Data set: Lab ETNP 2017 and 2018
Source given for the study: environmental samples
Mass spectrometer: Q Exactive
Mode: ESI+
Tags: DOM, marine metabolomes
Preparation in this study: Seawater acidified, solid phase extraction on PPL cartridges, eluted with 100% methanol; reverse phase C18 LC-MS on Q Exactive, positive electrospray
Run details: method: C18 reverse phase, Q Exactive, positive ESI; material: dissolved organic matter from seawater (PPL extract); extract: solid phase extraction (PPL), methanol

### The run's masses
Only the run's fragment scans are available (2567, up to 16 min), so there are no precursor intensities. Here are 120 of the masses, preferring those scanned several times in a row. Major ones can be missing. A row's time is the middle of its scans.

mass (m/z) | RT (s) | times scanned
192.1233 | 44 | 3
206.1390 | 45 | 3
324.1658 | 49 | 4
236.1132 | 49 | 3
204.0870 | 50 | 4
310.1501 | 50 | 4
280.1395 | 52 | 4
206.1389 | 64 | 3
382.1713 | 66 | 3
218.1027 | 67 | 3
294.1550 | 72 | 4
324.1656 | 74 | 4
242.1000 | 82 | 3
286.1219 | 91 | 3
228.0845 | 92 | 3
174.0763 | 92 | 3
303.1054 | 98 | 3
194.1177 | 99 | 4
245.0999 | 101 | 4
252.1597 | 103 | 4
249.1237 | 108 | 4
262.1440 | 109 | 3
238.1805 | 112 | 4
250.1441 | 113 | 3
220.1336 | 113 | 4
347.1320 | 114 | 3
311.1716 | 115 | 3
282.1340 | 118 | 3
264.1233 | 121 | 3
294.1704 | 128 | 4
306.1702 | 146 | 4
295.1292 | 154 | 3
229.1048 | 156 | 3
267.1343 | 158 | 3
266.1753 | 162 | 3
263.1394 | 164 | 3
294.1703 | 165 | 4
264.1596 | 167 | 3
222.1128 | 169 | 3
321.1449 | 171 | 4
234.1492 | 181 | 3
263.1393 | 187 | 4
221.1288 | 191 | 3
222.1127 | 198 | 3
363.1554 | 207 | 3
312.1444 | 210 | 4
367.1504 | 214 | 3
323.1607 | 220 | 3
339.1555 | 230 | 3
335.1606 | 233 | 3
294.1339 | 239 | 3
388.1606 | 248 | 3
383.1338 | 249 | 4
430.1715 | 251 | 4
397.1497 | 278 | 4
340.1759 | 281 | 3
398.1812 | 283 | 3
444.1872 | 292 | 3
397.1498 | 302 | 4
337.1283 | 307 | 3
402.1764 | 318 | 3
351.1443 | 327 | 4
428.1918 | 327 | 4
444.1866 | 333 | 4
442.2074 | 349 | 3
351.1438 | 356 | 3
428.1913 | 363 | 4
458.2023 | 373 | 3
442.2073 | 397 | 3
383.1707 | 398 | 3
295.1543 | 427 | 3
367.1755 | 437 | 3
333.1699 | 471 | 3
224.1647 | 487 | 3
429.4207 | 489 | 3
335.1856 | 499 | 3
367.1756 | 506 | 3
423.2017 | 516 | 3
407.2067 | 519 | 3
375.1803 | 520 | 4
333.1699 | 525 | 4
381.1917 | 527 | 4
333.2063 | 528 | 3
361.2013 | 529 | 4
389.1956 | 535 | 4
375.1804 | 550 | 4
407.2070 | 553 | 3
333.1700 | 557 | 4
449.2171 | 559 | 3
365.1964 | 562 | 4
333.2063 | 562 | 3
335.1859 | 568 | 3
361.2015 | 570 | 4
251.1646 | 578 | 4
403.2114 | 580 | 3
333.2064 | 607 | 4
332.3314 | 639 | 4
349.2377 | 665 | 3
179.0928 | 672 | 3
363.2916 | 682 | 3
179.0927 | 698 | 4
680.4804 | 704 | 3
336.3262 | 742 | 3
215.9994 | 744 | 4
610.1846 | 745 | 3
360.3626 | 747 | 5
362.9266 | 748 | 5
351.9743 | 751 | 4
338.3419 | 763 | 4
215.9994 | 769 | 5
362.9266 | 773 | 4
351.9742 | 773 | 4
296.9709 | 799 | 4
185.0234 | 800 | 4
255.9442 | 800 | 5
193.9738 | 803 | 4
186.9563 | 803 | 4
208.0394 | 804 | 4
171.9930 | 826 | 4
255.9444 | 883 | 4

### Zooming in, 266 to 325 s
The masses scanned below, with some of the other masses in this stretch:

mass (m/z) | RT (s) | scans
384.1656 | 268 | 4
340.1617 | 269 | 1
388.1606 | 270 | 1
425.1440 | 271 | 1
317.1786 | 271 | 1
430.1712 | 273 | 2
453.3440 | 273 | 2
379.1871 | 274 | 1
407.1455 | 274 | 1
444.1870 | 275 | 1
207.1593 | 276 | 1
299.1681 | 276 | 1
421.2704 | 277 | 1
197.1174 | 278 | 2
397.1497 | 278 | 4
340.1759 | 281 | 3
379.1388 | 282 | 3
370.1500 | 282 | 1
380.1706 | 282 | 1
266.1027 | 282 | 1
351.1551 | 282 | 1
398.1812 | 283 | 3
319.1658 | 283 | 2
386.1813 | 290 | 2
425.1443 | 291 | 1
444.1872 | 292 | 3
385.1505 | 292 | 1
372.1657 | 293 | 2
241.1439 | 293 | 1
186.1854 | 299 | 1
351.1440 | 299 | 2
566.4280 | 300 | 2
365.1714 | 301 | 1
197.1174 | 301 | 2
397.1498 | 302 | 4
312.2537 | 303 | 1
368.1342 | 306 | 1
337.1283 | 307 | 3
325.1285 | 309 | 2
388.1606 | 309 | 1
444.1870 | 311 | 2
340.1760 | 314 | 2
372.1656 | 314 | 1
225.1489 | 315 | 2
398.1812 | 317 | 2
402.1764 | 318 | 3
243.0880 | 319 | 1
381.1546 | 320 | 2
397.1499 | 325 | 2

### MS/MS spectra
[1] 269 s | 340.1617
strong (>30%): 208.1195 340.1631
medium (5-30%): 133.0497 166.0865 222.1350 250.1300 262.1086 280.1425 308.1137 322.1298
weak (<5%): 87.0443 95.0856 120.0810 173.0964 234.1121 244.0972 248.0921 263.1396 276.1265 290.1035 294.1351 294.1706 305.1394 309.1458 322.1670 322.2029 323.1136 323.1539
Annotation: Precursor loses C5H8O4 to 208.1195. Fragments with one fitting formula: 133.0497 C5H9O4+, 120.0810 C8H10N+, 95.0856 C7H11+, 87.0443 C4H7O2+.

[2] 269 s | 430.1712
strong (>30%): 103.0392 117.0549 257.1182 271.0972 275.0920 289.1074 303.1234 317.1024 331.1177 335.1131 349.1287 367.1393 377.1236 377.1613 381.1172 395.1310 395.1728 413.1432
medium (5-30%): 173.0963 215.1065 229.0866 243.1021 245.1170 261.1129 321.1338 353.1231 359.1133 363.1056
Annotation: Likely formula C19H24O10 ([M+NH4]+, ion C19H28NO10+). Estimated probability 0.95.
Fragment ions:
- 377.1236 = C19H21O8+ loss of 2 H2O + NH3
- 367.1393 = C18H23O8+ loss of CH5NO2
- 359.1133 = C19H19O7+
- 353.1231 = C17H21O8+ loss of C2H7NO2
- 349.1287 = C18H21O7+
- 335.1131 = C17H19O7+
- 331.1177 = C18H19O6+
- 321.1338 = C17H21O6+ loss of C2H7NO4
- 317.1024 = C17H17O6+
- 303.1234 = C17H19O5+
- 289.1074 = C16H17O5+
- 271.0972 = C16H15O4+
- 261.1129 = C15H17O4+ loss of C4H11NO6
- 257.1182 = C16H17O3+
- 245.1170 = C15H17O3+ loss of C4H11NO7
- 229.0866 = C14H13O3+
- 215.1065 = C14H15O2+
- 173.0963 = C12H13O+
- 117.0549 = C5H9O3+
- 103.0392 = C4H7O3+

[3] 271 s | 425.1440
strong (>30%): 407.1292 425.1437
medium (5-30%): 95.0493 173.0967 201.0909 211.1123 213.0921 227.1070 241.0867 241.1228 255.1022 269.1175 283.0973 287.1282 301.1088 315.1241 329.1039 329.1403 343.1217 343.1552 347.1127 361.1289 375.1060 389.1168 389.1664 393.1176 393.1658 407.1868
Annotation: Likely formula C20H24O10 ([M+H]+, ion C20H25O10+). Estimated probability 0.85.
Fragment ions:
- 425.1437 = C20H25O10+ (precursor)
- 393.1176 = C19H21O9+ loss of CH4O
- 361.1289 = C19H21O7+ loss of CH2O2 + H2O
- 347.1127 = C18H19O7+ loss of C2H6O3
- 315.1241 = C18H19O5+ loss of C2H6O5
- 287.1282 = C17H19O4+ loss of C3H6O6
- 283.0973 = C17H15O4+
- 269.1175 = C17H17O3+ loss of C3H8O7
- 255.1022 = C16H15O3+ loss of C4H10O7
- 241.1228 = C16H17O2+ loss of C4H8O8
- 241.0867 = C15H13O3+ loss of C5H12O7
- 227.1070 = C15H15O2+ loss of C5H10O8
- 213.0921 = C14H13O2+
- 211.1123 = C15H15O+
- 201.0909 = C13H13O2+
- 173.0967 = C12H13O+
- 95.0493 = C6H7O+

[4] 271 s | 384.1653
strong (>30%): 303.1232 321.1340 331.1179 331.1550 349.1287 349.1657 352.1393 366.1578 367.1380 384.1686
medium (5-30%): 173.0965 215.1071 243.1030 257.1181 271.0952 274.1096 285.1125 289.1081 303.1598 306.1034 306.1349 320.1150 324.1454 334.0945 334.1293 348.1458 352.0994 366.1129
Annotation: Precursor loses NH3 to 367.1380, CH4O to 352.1393, H2O + NH3 to 349.1287, C2H4O2 to 324.1454.

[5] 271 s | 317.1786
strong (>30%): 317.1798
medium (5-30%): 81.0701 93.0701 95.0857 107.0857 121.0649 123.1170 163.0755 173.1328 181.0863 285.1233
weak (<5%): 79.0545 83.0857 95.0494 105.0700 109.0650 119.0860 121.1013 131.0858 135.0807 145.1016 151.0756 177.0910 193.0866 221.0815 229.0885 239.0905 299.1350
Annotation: Fragments with one fitting formula: 173.1328 C13H17+, 145.1016 C11H13+, 131.0858 C10H11+, 123.1170 C9H15+, 121.1013 C9H13+, 119.0860 C9H11+, 109.0650 C7H9O+, 107.0857 C8H11+, 105.0700 C8H9+, 95.0857 C7H11+, 95.0494 C6H7O+, 93.0701 C7H9+, 83.0857 C6H11+, 81.0701 C6H9+, 79.0545 C6H7+. Tentative formulas, best first: C16H29O4S+, score 0.19.

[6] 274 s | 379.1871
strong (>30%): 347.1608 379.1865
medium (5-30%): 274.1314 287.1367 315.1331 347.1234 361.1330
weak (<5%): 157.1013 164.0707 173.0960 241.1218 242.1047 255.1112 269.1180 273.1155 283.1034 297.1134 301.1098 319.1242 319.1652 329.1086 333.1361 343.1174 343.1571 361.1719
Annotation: Precursor loses CH4O to 347.1608. Tentative formulas, best first: C19H27N2O6+, score 0.10.

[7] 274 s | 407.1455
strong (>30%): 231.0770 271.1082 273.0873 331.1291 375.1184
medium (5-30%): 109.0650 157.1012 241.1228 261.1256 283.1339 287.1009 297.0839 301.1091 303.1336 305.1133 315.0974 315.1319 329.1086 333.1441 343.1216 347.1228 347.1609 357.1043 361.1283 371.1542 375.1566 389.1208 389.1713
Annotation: Precursor loses CH4O to 375.1184. Tentative formulas, best first: C19H23N2O8+, score 0.52. The first would be C19H22N2O8 as [M+H]+. Under C19H23N2O8+: assigned product ions: 375.1184 C18H19N2O7+, 333.1441 C17H21N2O5+, 331.1291 C17H19N2O5+, 315.0974 C16H15N2O5+, 305.1133 C15H17N2O5+, 303.1336 C16H19N2O4+, 283.1339 C18H19O3+, 273.0873 C14H13N2O4+, 271.1082 C15H15N2O3+, 241.1228 C16H17O2+, 231.0770 C12H11N2O3+, 157.1012 C12H13+, 109.0650 C7H9O+.

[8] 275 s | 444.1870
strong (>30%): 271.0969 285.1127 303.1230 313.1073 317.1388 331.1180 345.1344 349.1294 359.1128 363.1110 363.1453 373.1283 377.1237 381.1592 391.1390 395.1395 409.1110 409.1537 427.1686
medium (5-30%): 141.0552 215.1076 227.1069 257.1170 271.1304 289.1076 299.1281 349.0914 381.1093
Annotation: The ion is C20H30NO10+. Estimated probability 0.97.
Fragment ions:
- 391.1390 = C20H23O8+ loss of 2 H2O + NH3
- 377.1237 = C19H21O8+
- 373.1283 = C20H21O7+
- 363.1453 = C19H23O7+
- 359.1128 = C19H19O7+
- 349.1294 = C18H21O7+
- 349.0914 = C17H17O8+
- 345.1344 = C19H21O6+
- 331.1180 = C18H19O6+
- 317.1388 = C18H21O5+
- 313.1073 = C18H17O5+
- 303.1230 = C17H19O5+
- 299.1281 = C18H19O4+
- 285.1127 = C17H17O4+
- 227.1069 = C15H15O2+
- 215.1076 = C14H15O2+
- 141.0552 = C7H9O3+

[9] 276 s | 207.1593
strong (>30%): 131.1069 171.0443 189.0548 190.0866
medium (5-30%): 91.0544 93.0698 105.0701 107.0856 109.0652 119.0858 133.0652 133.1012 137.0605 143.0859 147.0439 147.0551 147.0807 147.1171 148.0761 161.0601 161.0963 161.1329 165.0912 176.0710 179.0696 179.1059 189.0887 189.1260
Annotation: Likely formula C10H22O4 ([M+H]+, ion C10H23O4+). Some main peaks are unassigned, so the spectrum may be mixed.

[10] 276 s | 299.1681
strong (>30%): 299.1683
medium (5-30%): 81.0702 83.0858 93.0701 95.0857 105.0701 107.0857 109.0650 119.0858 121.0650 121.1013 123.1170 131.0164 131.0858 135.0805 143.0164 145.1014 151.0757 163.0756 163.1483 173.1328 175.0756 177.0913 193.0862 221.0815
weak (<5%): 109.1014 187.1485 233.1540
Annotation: Tentative composition C16H27O3S+. A better scan would help confirm this. Estimated probability 0.74.
Fragment ions:
- 299.1683 = C16H27O3S+ (precursor)
- 233.1540 = C15H21O2+
- 193.0862 = C11H13O3+
- 187.1485 = C14H19+
- 177.0913 = C11H13O2+
- 173.1328 = C13H17+
- 163.1483 = C12H19+ loss of C4H8O3S
- 163.0756 = C10H11O2+
- 151.0757 = C9H11O2+ loss of C7H16OS
- 145.1014 = C11H13+
- 143.0164 = C6H7O2S+ loss of C10H20O
- 135.0805 = C9H11O+ loss of C7H16O2S
- 131.0858 = C10H11+
- 131.0164 = C5H7O2S+ loss of C11H20O
- 123.1170 = C9H15+ loss of C7H12O3S
- 121.1013 = C9H13+ loss of C7H14O3S
- 121.0650 = C8H9O+ loss of C8H18O2S
- 119.0858 = C9H11+ loss of C7H16O3S
- 109.1014 = C8H13+ loss of C8H14O3S
- 109.0650 = C7H9O+ loss of C9H18O2S
- 107.0857 = C8H11+ loss of C8H16O3S
- 105.0701 = C8H9+ loss of C8H18O3S
- 95.0857 = C7H11+
- 93.0701 = C7H9+
- 83.0858 = C6H11+
- 81.0702 = C6H9+

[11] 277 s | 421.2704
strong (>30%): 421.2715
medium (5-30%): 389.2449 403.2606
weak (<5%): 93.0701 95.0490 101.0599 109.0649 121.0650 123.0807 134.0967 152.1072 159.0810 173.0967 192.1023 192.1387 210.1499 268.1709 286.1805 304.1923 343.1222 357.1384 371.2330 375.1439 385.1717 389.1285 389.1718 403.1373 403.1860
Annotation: The ion is C23H37N2O5+. Estimated probability 0.93.
Fragment ions:
- 421.2715 = C23H37N2O5+ (precursor)
- 403.2606 = C23H35N2O4+ loss of H2O
- 389.2449 = C22H33N2O4+ loss of CH4O
- 371.2330 = C22H31N2O3+
- 286.1805 = C18H24NO2+ loss of C5H13NO3
- 210.1499 = C12H20NO2+
- 192.1387 = C12H18NO+
- 192.1023 = C11H14NO2+
- 173.0967 = C12H13O+
- 159.0810 = C11H11O+
- 152.1072 = C9H14NO+
- 134.0967 = C9H12N+
- 123.0807 = C8H11O+
- 121.0650 = C8H9O+
- 109.0649 = C7H9O+
- 101.0599 = C5H9O2+
- 95.0490 = C6H7O+
- 93.0701 = C7H9+

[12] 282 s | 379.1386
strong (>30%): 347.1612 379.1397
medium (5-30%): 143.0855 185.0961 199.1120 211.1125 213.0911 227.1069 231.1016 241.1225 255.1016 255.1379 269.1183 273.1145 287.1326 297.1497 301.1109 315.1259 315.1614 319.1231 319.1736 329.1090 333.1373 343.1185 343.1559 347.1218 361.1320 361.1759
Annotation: Tentative composition C19H23O8+.

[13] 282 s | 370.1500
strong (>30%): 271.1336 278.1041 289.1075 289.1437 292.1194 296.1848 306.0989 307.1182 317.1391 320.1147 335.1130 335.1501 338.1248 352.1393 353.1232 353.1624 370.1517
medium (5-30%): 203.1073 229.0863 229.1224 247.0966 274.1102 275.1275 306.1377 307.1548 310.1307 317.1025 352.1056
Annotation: The ion is C17H24NO8+.

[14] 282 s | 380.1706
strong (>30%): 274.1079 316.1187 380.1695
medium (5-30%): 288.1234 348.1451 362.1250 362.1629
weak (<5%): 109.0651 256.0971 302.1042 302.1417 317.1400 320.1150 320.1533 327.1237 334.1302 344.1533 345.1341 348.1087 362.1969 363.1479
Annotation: The ion is C19H26NO7+. Estimated probability 0.99.
Fragment ions:
- 380.1695 = C19H26NO7+ (precursor)
- 348.1451 = C18H22NO6+ loss of CH4O
- 316.1187 = C17H18NO5+
- 288.1234 = C16H18NO4+ loss of C3H8O3
- 274.1079 = C15H16NO4+ loss of C4H10O3

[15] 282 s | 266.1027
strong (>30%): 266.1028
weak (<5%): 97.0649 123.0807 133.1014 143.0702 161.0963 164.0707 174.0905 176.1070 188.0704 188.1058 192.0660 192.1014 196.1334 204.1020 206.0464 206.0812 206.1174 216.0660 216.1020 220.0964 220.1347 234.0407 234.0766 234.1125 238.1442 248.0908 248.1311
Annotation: Tentative composition C13H16NO5+. Estimated probability 0.75.
Fragment ions:
- 266.1028 = C13H16NO5+ (precursor)
- 234.0766 = C12H12NO4+ loss of CH4O
- 220.0964 = C12H14NO3+ loss of CH2O2
- 216.0660 = C12H10NO3+
- 206.0812 = C11H12NO3+ loss of C2H4O2
- 204.1020 = C12H14NO2+ loss of CH2O3
- 192.1014 = C11H14NO2+ loss of C2H2O3
- 192.0660 = C10H10NO3+ loss of C3H6O2
- 188.0704 = C11H10NO2+ loss of C2H6O3
- 176.1070 = C11H14NO+ loss of C2H2O4
- 164.0707 = C9H10NO2+ loss of C4H6O3
- 161.0963 = C11H13O+ loss of C2H3NO4
- 143.0702 = C7H11O3+ loss of C6H5NO2
- 133.1014 = C10H13+ loss of C3H3NO5
- 123.0807 = C8H11O+ loss of C5H5NO4
- 97.0649 = C6H9O+ loss of C7H7NO4

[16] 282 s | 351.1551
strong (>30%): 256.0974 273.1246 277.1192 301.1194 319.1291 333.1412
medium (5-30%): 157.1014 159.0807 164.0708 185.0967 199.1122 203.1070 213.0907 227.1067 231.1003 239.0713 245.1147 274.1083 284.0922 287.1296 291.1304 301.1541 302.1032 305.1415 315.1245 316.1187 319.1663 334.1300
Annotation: Precursor loses CH4O to 319.1291, H2O + NH3 to 316.1187. Fragments with one fitting formula: 157.1014 C12H13+.

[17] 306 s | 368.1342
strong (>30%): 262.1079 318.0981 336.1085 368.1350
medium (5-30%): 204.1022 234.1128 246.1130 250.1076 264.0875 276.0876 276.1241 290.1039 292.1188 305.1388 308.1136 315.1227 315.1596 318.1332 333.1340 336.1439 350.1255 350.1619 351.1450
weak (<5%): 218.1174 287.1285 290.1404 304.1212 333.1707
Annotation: Tentative composition C17H22NO8+. Estimated probability 0.88.
Fragment ions:
- 368.1350 = C17H22NO8+ (precursor)
- 336.1085 = C16H18NO7+ loss of CH4O
- 318.0981 = C16H16NO6+
- 308.1136 = C15H18NO6+ loss of C2H4O2
- 292.1188 = C15H18NO5+ loss of C2H4O3
- 276.1241 = C15H18NO4+ loss of C2H4O4
- 276.0876 = C14H14NO5+ loss of C3H8O3
- 264.0875 = C13H14NO5+ loss of C4H8O3
- 262.1079 = C14H16NO4+ loss of C3H6O4
- 250.1076 = C13H16NO4+ loss of C4H6O4
- 246.1130 = C14H16NO3+ loss of C3H6O5
- 234.1128 = C13H16NO3+ loss of C4H6O5
- 218.1174 = C13H16NO2+ loss of C4H6O6
- 204.1022 = C12H14NO2+ loss of C5H8O6

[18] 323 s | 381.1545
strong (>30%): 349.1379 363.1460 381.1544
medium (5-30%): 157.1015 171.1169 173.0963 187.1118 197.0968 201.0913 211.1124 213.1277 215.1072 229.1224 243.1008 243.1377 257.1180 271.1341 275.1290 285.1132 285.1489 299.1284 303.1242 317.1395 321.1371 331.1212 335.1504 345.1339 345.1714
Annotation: Likely formula C19H24O8 ([M+H]+, ion C19H25O8+). Estimated probability 0.93.
Fragment ions:
- 381.1544 = C19H25O8+ (precursor)
- 345.1339 = C19H21O6+ loss of 2 H2O
- 335.1504 = C18H23O6+ loss of CH2O2
- 317.1395 = C18H21O5+ loss of CH2O2 + H2O
- 299.1284 = C18H19O4+
- 285.1489 = C18H21O3+ loss of CH4O5
- 285.1132 = C17H17O4+
- 275.1290 = C16H19O4+ loss of C3H6O4
- 271.1341 = C17H19O3+ loss of C2H6O5
- 257.1180 = C16H17O3+ loss of C3H8O5
- 243.1377 = C16H19O2+ loss of C3H6O6
- 229.1224 = C15H17O2+ loss of C4H8O6
- 215.1072 = C14H15O2+ loss of C5H10O6
- 213.1277 = C15H17O+ loss of C4H8O7
- 211.1124 = C15H15O+ loss of C4H10O7
- 201.0913 = C13H13O2+ loss of C6H12O6
- 197.0968 = C14H13O+ loss of C5H12O7
- 187.1118 = C13H15O+ loss of C6H10O7
- 173.0963 = C12H13O+
- 171.1169 = C13H15+
- 157.1015 = C12H13+

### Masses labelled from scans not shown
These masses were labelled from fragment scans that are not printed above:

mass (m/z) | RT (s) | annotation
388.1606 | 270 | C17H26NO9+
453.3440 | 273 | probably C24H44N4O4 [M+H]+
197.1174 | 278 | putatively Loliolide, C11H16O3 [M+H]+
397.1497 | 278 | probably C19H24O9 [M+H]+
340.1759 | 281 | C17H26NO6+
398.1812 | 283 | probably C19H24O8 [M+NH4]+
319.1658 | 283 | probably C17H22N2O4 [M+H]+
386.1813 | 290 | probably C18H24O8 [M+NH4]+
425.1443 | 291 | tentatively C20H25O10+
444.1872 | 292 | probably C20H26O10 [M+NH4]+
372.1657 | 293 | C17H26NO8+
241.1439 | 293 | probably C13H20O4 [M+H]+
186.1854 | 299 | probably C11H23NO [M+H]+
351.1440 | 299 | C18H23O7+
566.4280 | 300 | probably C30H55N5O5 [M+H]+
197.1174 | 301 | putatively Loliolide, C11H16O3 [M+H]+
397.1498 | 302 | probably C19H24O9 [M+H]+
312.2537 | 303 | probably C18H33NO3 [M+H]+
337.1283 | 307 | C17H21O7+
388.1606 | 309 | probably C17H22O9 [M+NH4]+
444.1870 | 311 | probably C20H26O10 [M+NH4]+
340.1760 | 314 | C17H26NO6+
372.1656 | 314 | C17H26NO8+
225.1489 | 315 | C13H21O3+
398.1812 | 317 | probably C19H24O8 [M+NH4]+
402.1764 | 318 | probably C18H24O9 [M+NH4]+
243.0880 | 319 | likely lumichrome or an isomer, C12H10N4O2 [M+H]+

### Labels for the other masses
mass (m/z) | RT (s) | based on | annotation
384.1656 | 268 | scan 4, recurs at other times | unlabelled (perhaps background, or a peak's tail)
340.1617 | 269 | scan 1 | unlabelled
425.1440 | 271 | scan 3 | probably C20H24O10 [M+H]+
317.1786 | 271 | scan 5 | unlabelled
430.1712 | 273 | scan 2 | probably C19H24O10 [M+NH4]+
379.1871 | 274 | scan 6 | unlabelled
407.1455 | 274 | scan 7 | unlabelled
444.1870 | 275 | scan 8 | C20H30NO10+
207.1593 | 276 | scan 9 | probably C10H22O4 [M+H]+ (the spectrum may be mixed)
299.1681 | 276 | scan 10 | tentatively C16H27O3S+
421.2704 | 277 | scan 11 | C23H37N2O5+
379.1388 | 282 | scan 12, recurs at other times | tentatively C19H23O8+ (perhaps background, or a peak's tail)
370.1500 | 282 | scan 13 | probably C17H24NO8+
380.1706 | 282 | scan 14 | C19H26NO7+
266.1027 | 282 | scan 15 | tentatively C13H16NO5+
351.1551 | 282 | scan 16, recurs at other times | unlabelled (perhaps background, or a peak's tail)
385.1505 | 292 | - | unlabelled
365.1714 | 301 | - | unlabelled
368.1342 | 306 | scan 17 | tentatively C17H22NO8+
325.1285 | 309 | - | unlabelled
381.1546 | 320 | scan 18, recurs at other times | probably C19H24O8 [M+H]+ (perhaps background, or a peak's tail)
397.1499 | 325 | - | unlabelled